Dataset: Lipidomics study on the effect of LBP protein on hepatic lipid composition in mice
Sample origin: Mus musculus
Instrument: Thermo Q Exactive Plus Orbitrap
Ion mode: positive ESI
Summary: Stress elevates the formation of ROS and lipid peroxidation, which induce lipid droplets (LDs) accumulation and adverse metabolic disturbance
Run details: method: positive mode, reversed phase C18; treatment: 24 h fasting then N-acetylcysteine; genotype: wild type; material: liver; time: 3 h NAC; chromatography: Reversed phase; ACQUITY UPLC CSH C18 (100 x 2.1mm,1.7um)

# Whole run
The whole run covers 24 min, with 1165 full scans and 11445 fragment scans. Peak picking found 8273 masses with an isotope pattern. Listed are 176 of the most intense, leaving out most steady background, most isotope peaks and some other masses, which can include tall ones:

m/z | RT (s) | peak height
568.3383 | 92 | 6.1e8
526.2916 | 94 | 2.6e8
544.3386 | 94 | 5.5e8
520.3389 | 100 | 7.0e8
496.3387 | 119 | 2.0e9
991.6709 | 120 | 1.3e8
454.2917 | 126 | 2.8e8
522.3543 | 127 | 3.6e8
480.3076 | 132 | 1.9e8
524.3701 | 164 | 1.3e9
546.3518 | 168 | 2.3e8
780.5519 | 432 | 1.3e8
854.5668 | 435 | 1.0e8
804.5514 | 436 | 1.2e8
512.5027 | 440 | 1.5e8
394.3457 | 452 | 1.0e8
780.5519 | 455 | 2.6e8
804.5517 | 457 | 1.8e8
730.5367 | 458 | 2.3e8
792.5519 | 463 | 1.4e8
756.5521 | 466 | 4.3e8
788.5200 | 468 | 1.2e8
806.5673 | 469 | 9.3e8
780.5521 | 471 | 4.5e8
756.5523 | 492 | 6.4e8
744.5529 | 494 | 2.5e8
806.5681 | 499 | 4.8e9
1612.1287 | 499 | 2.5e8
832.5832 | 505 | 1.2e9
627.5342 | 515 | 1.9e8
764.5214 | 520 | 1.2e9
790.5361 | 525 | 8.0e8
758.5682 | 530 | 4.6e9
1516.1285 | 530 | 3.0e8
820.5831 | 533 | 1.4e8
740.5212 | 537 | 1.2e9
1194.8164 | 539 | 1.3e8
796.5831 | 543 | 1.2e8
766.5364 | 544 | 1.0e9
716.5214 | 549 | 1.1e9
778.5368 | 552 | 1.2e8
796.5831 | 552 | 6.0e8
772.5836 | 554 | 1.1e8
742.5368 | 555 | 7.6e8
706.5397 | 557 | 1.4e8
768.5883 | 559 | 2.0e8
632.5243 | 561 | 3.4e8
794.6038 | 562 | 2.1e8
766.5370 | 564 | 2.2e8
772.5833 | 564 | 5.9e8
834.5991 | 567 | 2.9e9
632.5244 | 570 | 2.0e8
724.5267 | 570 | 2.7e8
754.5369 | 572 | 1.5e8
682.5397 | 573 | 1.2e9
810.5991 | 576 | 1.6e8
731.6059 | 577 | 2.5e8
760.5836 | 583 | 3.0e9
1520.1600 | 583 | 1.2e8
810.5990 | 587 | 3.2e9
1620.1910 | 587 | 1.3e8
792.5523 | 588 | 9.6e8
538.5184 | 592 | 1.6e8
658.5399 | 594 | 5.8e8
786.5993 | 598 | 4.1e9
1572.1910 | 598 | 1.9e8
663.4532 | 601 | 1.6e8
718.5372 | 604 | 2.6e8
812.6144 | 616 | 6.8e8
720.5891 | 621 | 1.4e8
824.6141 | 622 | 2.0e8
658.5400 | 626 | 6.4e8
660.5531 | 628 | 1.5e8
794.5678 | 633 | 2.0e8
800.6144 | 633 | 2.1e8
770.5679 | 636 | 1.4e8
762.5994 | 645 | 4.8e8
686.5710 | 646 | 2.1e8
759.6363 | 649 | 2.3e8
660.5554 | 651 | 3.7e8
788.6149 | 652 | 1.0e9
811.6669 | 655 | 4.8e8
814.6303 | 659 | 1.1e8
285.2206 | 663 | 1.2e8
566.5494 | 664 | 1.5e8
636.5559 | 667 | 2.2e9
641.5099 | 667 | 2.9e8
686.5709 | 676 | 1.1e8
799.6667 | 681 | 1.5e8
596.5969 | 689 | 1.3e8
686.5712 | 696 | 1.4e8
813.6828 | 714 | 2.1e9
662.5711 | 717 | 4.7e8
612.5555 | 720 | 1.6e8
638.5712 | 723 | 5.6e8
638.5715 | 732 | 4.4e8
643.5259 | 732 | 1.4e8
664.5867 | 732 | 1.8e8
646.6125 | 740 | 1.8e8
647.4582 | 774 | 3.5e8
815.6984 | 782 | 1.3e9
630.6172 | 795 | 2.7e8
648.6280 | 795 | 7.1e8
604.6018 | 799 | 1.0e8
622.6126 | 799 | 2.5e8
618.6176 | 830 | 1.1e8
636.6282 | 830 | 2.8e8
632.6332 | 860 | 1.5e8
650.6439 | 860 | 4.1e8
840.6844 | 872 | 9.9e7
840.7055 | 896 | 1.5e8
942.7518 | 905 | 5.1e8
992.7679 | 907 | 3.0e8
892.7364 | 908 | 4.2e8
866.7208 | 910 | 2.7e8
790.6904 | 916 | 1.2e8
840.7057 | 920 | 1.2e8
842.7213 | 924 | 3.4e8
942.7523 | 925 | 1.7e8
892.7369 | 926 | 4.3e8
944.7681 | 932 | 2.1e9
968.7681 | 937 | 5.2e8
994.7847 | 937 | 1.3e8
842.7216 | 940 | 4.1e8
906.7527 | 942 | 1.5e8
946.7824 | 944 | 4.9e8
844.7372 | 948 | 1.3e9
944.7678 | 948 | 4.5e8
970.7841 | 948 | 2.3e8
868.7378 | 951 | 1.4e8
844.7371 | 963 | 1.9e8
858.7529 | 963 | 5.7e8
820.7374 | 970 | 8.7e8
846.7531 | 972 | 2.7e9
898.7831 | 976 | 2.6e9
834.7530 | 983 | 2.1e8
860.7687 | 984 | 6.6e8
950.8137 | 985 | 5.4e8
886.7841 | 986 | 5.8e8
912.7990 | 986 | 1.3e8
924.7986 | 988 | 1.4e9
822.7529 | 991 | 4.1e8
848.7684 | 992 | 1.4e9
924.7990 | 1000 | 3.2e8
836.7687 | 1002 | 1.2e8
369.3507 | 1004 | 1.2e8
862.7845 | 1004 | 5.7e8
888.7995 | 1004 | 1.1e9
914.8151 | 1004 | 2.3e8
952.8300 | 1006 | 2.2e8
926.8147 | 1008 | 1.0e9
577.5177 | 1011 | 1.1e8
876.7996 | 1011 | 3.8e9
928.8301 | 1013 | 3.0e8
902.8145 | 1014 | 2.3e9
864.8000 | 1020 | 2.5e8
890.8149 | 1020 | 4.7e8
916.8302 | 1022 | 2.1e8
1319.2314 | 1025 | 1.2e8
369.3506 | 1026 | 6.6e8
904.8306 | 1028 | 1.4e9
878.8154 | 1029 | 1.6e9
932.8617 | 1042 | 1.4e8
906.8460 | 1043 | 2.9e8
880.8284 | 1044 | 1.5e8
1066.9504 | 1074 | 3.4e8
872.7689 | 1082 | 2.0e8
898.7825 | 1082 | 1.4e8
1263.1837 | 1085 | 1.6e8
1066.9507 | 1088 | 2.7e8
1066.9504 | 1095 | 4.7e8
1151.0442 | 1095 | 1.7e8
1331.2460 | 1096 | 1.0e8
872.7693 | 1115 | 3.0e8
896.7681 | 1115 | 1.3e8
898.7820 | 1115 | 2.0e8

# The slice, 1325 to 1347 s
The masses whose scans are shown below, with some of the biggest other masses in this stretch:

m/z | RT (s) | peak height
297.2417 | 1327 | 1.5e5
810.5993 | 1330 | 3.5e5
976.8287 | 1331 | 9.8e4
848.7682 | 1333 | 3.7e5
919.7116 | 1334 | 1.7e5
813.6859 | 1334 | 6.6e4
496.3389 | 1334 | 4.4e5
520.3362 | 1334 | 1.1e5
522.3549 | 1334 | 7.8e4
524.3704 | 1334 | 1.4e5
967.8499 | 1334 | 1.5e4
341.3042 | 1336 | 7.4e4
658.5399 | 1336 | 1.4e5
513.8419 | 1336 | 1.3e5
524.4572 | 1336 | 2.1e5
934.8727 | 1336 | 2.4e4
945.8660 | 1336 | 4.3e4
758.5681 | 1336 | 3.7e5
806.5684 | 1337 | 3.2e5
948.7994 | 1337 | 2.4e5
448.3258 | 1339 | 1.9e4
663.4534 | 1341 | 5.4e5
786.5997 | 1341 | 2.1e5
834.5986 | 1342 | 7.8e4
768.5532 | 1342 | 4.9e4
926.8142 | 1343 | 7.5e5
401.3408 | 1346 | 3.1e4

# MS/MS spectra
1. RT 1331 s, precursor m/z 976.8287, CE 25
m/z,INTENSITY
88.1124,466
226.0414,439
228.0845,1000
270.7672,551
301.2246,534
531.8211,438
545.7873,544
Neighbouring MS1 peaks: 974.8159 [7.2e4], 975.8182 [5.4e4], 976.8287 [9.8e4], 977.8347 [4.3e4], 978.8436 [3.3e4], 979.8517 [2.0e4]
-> Best ion formula, uncertain: C61H111NNaO6+. Another ion of the same compound would help confirm this. Estimated probability 0.68.
Annotated peaks: 228.0845: C8H15NNaO5+; 88.1124: C5H14N+

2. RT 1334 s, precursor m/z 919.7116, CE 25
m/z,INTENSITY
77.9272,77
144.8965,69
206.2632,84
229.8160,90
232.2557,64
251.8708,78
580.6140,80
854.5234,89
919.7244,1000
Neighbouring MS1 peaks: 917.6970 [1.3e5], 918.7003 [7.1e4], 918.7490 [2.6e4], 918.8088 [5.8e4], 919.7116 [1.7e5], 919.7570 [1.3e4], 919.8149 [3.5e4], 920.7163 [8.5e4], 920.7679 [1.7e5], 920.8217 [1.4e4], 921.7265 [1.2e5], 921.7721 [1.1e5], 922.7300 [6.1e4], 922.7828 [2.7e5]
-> Best ion formula, uncertain: C55H101KNaO6+. Another ion of the same compound would help confirm this.

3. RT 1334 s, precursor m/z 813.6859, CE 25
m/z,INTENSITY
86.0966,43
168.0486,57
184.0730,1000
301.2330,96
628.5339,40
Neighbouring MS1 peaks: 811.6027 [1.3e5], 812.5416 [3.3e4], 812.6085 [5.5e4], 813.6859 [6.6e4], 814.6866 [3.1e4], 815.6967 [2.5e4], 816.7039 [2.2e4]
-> Fragments are those of a sphingomyelin. Mass fits SM 42:2;O2, C47H93N2O6P, as [M+H]+. Sum composition; the individual chains are not resolved.
Annotated peaks: 184.0730: C5H15NO4P+; 86.0966: C5H12N+

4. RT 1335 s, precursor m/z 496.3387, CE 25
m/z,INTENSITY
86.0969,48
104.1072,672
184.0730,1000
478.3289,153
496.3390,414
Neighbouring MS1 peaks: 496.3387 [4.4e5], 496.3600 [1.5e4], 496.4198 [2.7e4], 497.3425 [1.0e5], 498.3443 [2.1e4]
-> Lipid: LPC 16:0 (C24H50NO7P, [M+H]+).
Annotated peaks: 496.3390: C24H51NO7P+ precursor; 478.3289: C24H49NO6P+ (H2O lost); 184.0730: C5H15NO4P+; 104.1072: C5H14NO+; 86.0969: C5H12N+

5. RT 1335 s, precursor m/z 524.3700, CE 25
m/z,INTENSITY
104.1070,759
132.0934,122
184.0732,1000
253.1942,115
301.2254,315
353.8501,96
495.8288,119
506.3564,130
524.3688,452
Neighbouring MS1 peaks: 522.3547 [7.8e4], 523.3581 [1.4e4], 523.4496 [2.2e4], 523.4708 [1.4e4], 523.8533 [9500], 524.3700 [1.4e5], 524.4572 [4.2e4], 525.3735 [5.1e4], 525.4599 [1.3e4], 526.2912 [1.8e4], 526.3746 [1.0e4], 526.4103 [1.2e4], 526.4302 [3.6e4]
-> LPC 18:0, C26H54NO7P, [M+H]+; lysophosphatidylcholine by its class-specific fragments.
Annotated peaks: 524.3688: C26H55NO7P+ precursor; 253.1942: C12H30O3P+; 184.0732: C5H15NO4P+; 104.1070: C5H14NO+

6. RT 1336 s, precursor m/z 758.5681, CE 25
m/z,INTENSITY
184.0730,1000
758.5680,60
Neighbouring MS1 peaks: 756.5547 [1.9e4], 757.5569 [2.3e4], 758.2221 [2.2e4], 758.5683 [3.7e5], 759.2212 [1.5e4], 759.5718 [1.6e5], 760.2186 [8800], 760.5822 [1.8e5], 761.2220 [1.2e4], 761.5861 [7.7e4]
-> PC 34:2, C42H80NO8P, [M+H]+; phosphatidylcholine by its class-specific fragments.
Annotated peaks: 758.5680: C42H81NO8P+ precursor; 184.0730: C5H15NO4P+

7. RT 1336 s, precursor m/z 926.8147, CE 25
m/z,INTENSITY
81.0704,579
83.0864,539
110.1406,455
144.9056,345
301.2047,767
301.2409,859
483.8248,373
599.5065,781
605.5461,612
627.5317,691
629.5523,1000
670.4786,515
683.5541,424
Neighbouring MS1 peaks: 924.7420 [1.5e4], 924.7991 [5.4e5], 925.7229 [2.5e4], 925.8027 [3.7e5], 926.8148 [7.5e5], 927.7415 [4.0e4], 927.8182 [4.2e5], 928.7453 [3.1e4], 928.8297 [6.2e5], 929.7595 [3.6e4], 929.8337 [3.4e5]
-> The ion is C59H108NO6+. Estimated probability 1.00. Class: Glycerolipids.
Annotated peaks: 629.5523: C41H73O4+; 599.5065: C39H67O4+; 301.2409: C20H31NO+•; 301.2047: C19H27NO2+•; 83.0864: C6H11+; 81.0704: C6H9+

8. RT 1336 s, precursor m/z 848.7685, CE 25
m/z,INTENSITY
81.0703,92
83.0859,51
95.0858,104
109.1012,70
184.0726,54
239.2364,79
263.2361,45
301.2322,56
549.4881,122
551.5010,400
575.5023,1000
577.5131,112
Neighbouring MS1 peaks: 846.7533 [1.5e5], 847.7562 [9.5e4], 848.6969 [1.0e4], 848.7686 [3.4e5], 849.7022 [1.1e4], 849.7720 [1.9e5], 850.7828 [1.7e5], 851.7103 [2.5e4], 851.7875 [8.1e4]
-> triacylglycerol; TG 50:2; C53H98O6; [M+NH4]+.
Annotated peaks: 575.5023: C37H67O4+; 549.4881: C35H65O4+; 239.2364: C16H31O+; 109.1012: C8H13+; 95.0858: C7H11+; 83.0859: C6H11+; 81.0703: C6H9+

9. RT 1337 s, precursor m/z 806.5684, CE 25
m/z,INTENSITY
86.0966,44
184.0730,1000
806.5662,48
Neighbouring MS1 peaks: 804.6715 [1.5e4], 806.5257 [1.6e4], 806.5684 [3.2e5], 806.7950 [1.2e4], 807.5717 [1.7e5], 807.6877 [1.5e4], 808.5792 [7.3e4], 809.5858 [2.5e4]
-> [M+H]+ of PC 38:6, C46H80NO8P. Estimated probability 0.97.
Annotated peaks: 806.5662: C46H81NO8P+ precursor; 184.0730: C5H15NO4P+; 86.0966: C5H12N+

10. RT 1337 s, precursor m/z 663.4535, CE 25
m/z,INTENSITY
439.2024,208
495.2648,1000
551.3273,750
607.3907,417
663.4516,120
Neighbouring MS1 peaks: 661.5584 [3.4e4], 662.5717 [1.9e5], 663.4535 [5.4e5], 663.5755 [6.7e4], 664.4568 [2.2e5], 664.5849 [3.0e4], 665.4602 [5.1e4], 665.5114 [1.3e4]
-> Level 2: Tris(2,4-di-tert-butylphenyl)phosphate | C42H63O4P | [M+H]+ | CC(C)(C)c1ccc(OP(=O)(Oc2ccc(C(C)(C)C)cc2C(C)(C)C)Oc2ccc(C(C)(C)C)cc2C(C)(C)C)c(C(C)(C)C)c1. Belongs to Organic acids and derivatives > Organic phosphoric acids and derivatives.
Annotated peaks: 663.4516: C42H64O4P+ precursor; 607.3907: C38H56O4P+ (C4H8 lost); 551.3273: C34H48O4P+ (C8H16 lost); 495.2648: C30H40O4P+ (C12H24 lost); 439.2024: C26H32O4P+

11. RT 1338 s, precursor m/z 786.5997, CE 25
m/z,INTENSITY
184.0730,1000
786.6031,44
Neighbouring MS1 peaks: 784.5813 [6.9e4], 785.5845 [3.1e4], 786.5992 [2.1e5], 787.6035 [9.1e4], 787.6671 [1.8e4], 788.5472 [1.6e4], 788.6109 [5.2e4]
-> Lipid: PC 36:2 (C44H84NO8P, [M+H]+). Only the total of carbons and double bonds is known.
Annotated peaks: 786.6031: C44H85NO8P+ precursor; 184.0730: C5H15NO4P+

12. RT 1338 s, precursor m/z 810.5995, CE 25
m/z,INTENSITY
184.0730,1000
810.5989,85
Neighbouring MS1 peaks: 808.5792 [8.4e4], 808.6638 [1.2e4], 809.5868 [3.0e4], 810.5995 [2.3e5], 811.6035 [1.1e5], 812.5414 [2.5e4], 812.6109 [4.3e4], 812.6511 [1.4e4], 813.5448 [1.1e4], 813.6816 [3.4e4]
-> C46H85NO8P+; most likely C46H84NO8P as [M+H]+. No structure assigned. Estimated probability 1.00. Class: Glycerophospholipids.
Annotated peaks: 810.5989: C46H85NO8P+ precursor; 184.0730: C5H15NO4P+

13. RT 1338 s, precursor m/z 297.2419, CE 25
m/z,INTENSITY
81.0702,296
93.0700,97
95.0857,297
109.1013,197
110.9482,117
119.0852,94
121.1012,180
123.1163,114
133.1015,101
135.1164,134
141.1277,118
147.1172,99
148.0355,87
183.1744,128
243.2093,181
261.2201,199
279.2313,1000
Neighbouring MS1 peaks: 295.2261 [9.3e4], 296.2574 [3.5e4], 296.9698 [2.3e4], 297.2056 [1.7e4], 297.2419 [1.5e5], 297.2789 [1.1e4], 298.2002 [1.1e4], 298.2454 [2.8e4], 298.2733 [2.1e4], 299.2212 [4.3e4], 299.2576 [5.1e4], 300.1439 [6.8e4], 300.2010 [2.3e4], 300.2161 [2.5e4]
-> The ion is C18H33O3+. Estimated probability 1.00.
Annotated peaks: 279.2313: C18H31O2+ (H2O lost); 183.1744: C12H23O+ (C6H10O2 lost); 147.1172: C11H15+; 141.1277: C9H17O+ (C9H16O2 lost); 135.1164: C10H15+ (C8H18O3 lost); 133.1015: C10H13+; 123.1163: C9H15+ (C9H18O3 lost); 121.1012: C9H13+ (C9H20O3 lost); 119.0852: C9H11+; 109.1013: C8H13+ (C10H20O3 lost); 95.0857: C7H11+; 93.0700: C7H9+; 81.0702: C6H9+

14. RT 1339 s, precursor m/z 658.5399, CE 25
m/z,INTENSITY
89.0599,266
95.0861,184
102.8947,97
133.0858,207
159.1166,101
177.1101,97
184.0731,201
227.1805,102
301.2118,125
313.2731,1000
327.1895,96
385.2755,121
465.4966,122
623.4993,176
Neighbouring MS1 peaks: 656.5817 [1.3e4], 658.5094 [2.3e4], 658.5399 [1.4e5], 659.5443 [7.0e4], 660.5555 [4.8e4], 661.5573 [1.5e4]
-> C41H72NO5+; most likely C41H68O5 as [M+NH4]+. No structure assigned. Estimated probability 0.93. Class: Glycerolipids.
Annotated peaks: 385.2755: C25H37O3+; 313.2731: C19H37O3+; 227.1805: C17H23+; 159.1166: C12H15+; 95.0861: C7H11+

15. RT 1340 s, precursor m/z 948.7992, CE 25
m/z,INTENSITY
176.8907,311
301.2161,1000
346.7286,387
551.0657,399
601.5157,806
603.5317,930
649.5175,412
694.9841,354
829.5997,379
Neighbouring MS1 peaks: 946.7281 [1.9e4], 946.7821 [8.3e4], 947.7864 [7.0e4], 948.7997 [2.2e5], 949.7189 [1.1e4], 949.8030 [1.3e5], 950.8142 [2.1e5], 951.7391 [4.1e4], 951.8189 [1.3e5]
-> The ion is C59H107NNaO6+. Another ion of the same compound would help confirm this. Estimated probability 0.98.
Annotated peaks: 649.5175: C41H70NaO4+; 603.5317: C37H72NaO4+; 601.5157: C37H70NaO4+; 301.2161: C20H29O2+

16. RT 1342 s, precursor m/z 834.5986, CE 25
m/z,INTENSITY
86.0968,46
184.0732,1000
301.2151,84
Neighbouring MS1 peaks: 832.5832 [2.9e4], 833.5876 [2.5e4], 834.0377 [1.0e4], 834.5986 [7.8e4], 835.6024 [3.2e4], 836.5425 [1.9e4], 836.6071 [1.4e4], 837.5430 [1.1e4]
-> [M+H]+ of PC 40:6, C48H84NO8P (rule-based lipid annotation).
Annotated peaks: 184.0732: C5H15NO4P+; 86.0968: C5H12N+

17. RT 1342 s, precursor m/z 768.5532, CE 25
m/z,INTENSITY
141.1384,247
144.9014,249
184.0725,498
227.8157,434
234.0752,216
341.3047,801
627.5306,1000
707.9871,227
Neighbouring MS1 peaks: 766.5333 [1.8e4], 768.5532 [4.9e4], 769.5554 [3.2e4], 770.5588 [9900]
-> The ion is C43H79NO8P+. Estimated probability 0.99. Class: Glycerophospholipids.
Annotated peaks: 341.3047: C21H41O3+; 234.0752: C5H17NO7P+

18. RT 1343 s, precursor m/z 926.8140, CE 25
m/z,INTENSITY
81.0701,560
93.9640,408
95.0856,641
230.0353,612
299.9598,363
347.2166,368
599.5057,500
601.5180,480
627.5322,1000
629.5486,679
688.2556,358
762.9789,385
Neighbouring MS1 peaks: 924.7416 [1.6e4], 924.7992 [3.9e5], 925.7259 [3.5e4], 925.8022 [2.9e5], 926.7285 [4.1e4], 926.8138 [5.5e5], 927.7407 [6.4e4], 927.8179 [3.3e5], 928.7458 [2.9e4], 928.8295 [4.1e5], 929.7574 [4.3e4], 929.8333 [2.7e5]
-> Level 3: TG 56:5 | C59H104O6 | [M+NH4]+.
Annotated peaks: 601.5180: C39H69O4+; 599.5057: C39H67O4+; 95.0856: C7H11+; 81.0701: C6H9+

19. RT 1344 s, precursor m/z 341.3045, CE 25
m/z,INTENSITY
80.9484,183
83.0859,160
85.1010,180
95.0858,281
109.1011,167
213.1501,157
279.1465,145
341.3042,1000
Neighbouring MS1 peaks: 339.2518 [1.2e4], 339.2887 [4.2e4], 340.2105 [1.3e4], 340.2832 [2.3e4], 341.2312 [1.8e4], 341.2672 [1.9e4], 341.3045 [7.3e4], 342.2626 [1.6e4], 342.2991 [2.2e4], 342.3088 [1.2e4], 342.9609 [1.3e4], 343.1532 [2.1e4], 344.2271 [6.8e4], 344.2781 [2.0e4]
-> The ion is C21H41O3+. Possibly formed in the source. Estimated probability 0.92.
Annotated peaks: 341.3042: C21H41O3+ precursor; 109.1011: C8H13+; 95.0858: C7H11+; 85.1010: C6H13+; 83.0859: C6H11+

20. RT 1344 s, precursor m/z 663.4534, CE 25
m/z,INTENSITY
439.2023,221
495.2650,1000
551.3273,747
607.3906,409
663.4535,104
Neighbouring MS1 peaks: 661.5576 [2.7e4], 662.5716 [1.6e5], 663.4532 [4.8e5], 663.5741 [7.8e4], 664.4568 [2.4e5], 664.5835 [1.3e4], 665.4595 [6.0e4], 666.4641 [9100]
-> C42H63O4P, seen as [M+H]+. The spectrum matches Tris(2,4-di-tert-butylphenyl)phosphate, CC(C)(C)c1ccc(OP(=O)(Oc2ccc(C(C)(C)C)cc2C(C)(C)C)Oc2ccc(C(C)(C)C)cc2C(C)(C)C)c(C(C)(C)C)c1 (MSI level 2). Compound class: Organic acids and derivatives / Organic phosphoric acids and derivatives.
Annotated peaks: 663.4535: C42H64O4P+ precursor; 607.3906: C38H56O4P+ (C4H8 lost); 551.3273: C34H48O4P+ (C8H16 lost); 495.2650: C30H40O4P+ (C12H24 lost); 439.2023: C26H32O4P+

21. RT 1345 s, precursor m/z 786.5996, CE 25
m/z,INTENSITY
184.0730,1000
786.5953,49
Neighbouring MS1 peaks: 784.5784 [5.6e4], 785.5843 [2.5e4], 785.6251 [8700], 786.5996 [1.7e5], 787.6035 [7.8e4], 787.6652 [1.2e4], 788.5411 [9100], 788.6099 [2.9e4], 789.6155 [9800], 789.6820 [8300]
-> Fragments are those of a phosphatidylcholine. Mass fits PC 36:2, C44H84NO8P, as [M+H]+.
Annotated peaks: 786.5953: C44H85NO8P+ precursor; 184.0730: C5H15NO4P+

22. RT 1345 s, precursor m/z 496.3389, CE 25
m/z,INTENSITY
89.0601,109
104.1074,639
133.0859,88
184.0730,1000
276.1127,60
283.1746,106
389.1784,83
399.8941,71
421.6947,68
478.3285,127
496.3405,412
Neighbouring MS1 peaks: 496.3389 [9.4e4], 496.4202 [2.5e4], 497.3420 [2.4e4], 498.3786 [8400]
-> Level 3: LPC 16:0 | C24H50NO7P | [M+H]+. Branching and the place of the chain on the backbone are not determined.
Annotated peaks: 496.3405: C24H51NO7P+ precursor; 478.3285: C24H49NO6P+ (H2O lost); 184.0730: C5H15NO4P+; 104.1074: C5H14NO+

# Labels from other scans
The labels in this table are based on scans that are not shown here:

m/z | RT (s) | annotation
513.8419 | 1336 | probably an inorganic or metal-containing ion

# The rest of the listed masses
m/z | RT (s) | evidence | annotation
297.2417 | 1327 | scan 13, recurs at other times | C18H33O3+ (perhaps background, or a peak's tail)
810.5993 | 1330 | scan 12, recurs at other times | probably C46H84NO8P [M+H]+ (perhaps background, or a peak's tail)
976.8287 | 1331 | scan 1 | tentatively C61H111NNaO6+
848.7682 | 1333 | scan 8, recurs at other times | TG 50:2, C53H98O6 [M+NH4]+ (perhaps background, or a peak's tail)
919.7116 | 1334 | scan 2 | tentatively C55H101KNaO6+
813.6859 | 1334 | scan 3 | SM 42:2;O2, C47H93N2O6P [M+H]+
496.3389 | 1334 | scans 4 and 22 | LPC 16:0, C24H50NO7P [M+H]+
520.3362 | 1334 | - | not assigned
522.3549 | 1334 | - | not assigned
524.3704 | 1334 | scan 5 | LPC 18:0, C26H54NO7P [M+H]+
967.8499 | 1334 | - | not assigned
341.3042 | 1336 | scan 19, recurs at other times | C21H41O3+ (perhaps background, or a peak's tail)
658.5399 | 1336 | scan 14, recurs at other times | probably C41H68O5 [M+NH4]+ (perhaps background, or a peak's tail)
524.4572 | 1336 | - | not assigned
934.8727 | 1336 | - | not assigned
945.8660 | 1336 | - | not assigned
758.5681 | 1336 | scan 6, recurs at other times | PC 34:2, C42H80NO8P [M+H]+ (perhaps background, or a peak's tail)
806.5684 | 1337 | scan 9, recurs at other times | PC 38:6, C46H80NO8P [M+H]+ (perhaps background, or a peak's tail)
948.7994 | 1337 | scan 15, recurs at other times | probably C59H107NNaO6+ (perhaps background, or a peak's tail)
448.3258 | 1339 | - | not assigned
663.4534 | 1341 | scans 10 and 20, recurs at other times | putatively Tris(2,4-di-tert-butylphenyl)phosphate, C42H63O4P [M+H]+, usually a lab contaminant (perhaps background, or a peak's tail)
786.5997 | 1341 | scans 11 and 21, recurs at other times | PC 36:2, C44H84NO8P [M+H]+ (perhaps background, or a peak's tail)
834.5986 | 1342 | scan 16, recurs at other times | PC 40:6, C48H84NO8P [M+H]+ (perhaps background, or a peak's tail)
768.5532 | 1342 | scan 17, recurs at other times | C43H79NO8P+ (perhaps background, or a peak's tail)
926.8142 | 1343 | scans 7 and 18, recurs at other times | TG 56:5, C59H104O6 [M+NH4]+ (perhaps background, or a peak's tail)
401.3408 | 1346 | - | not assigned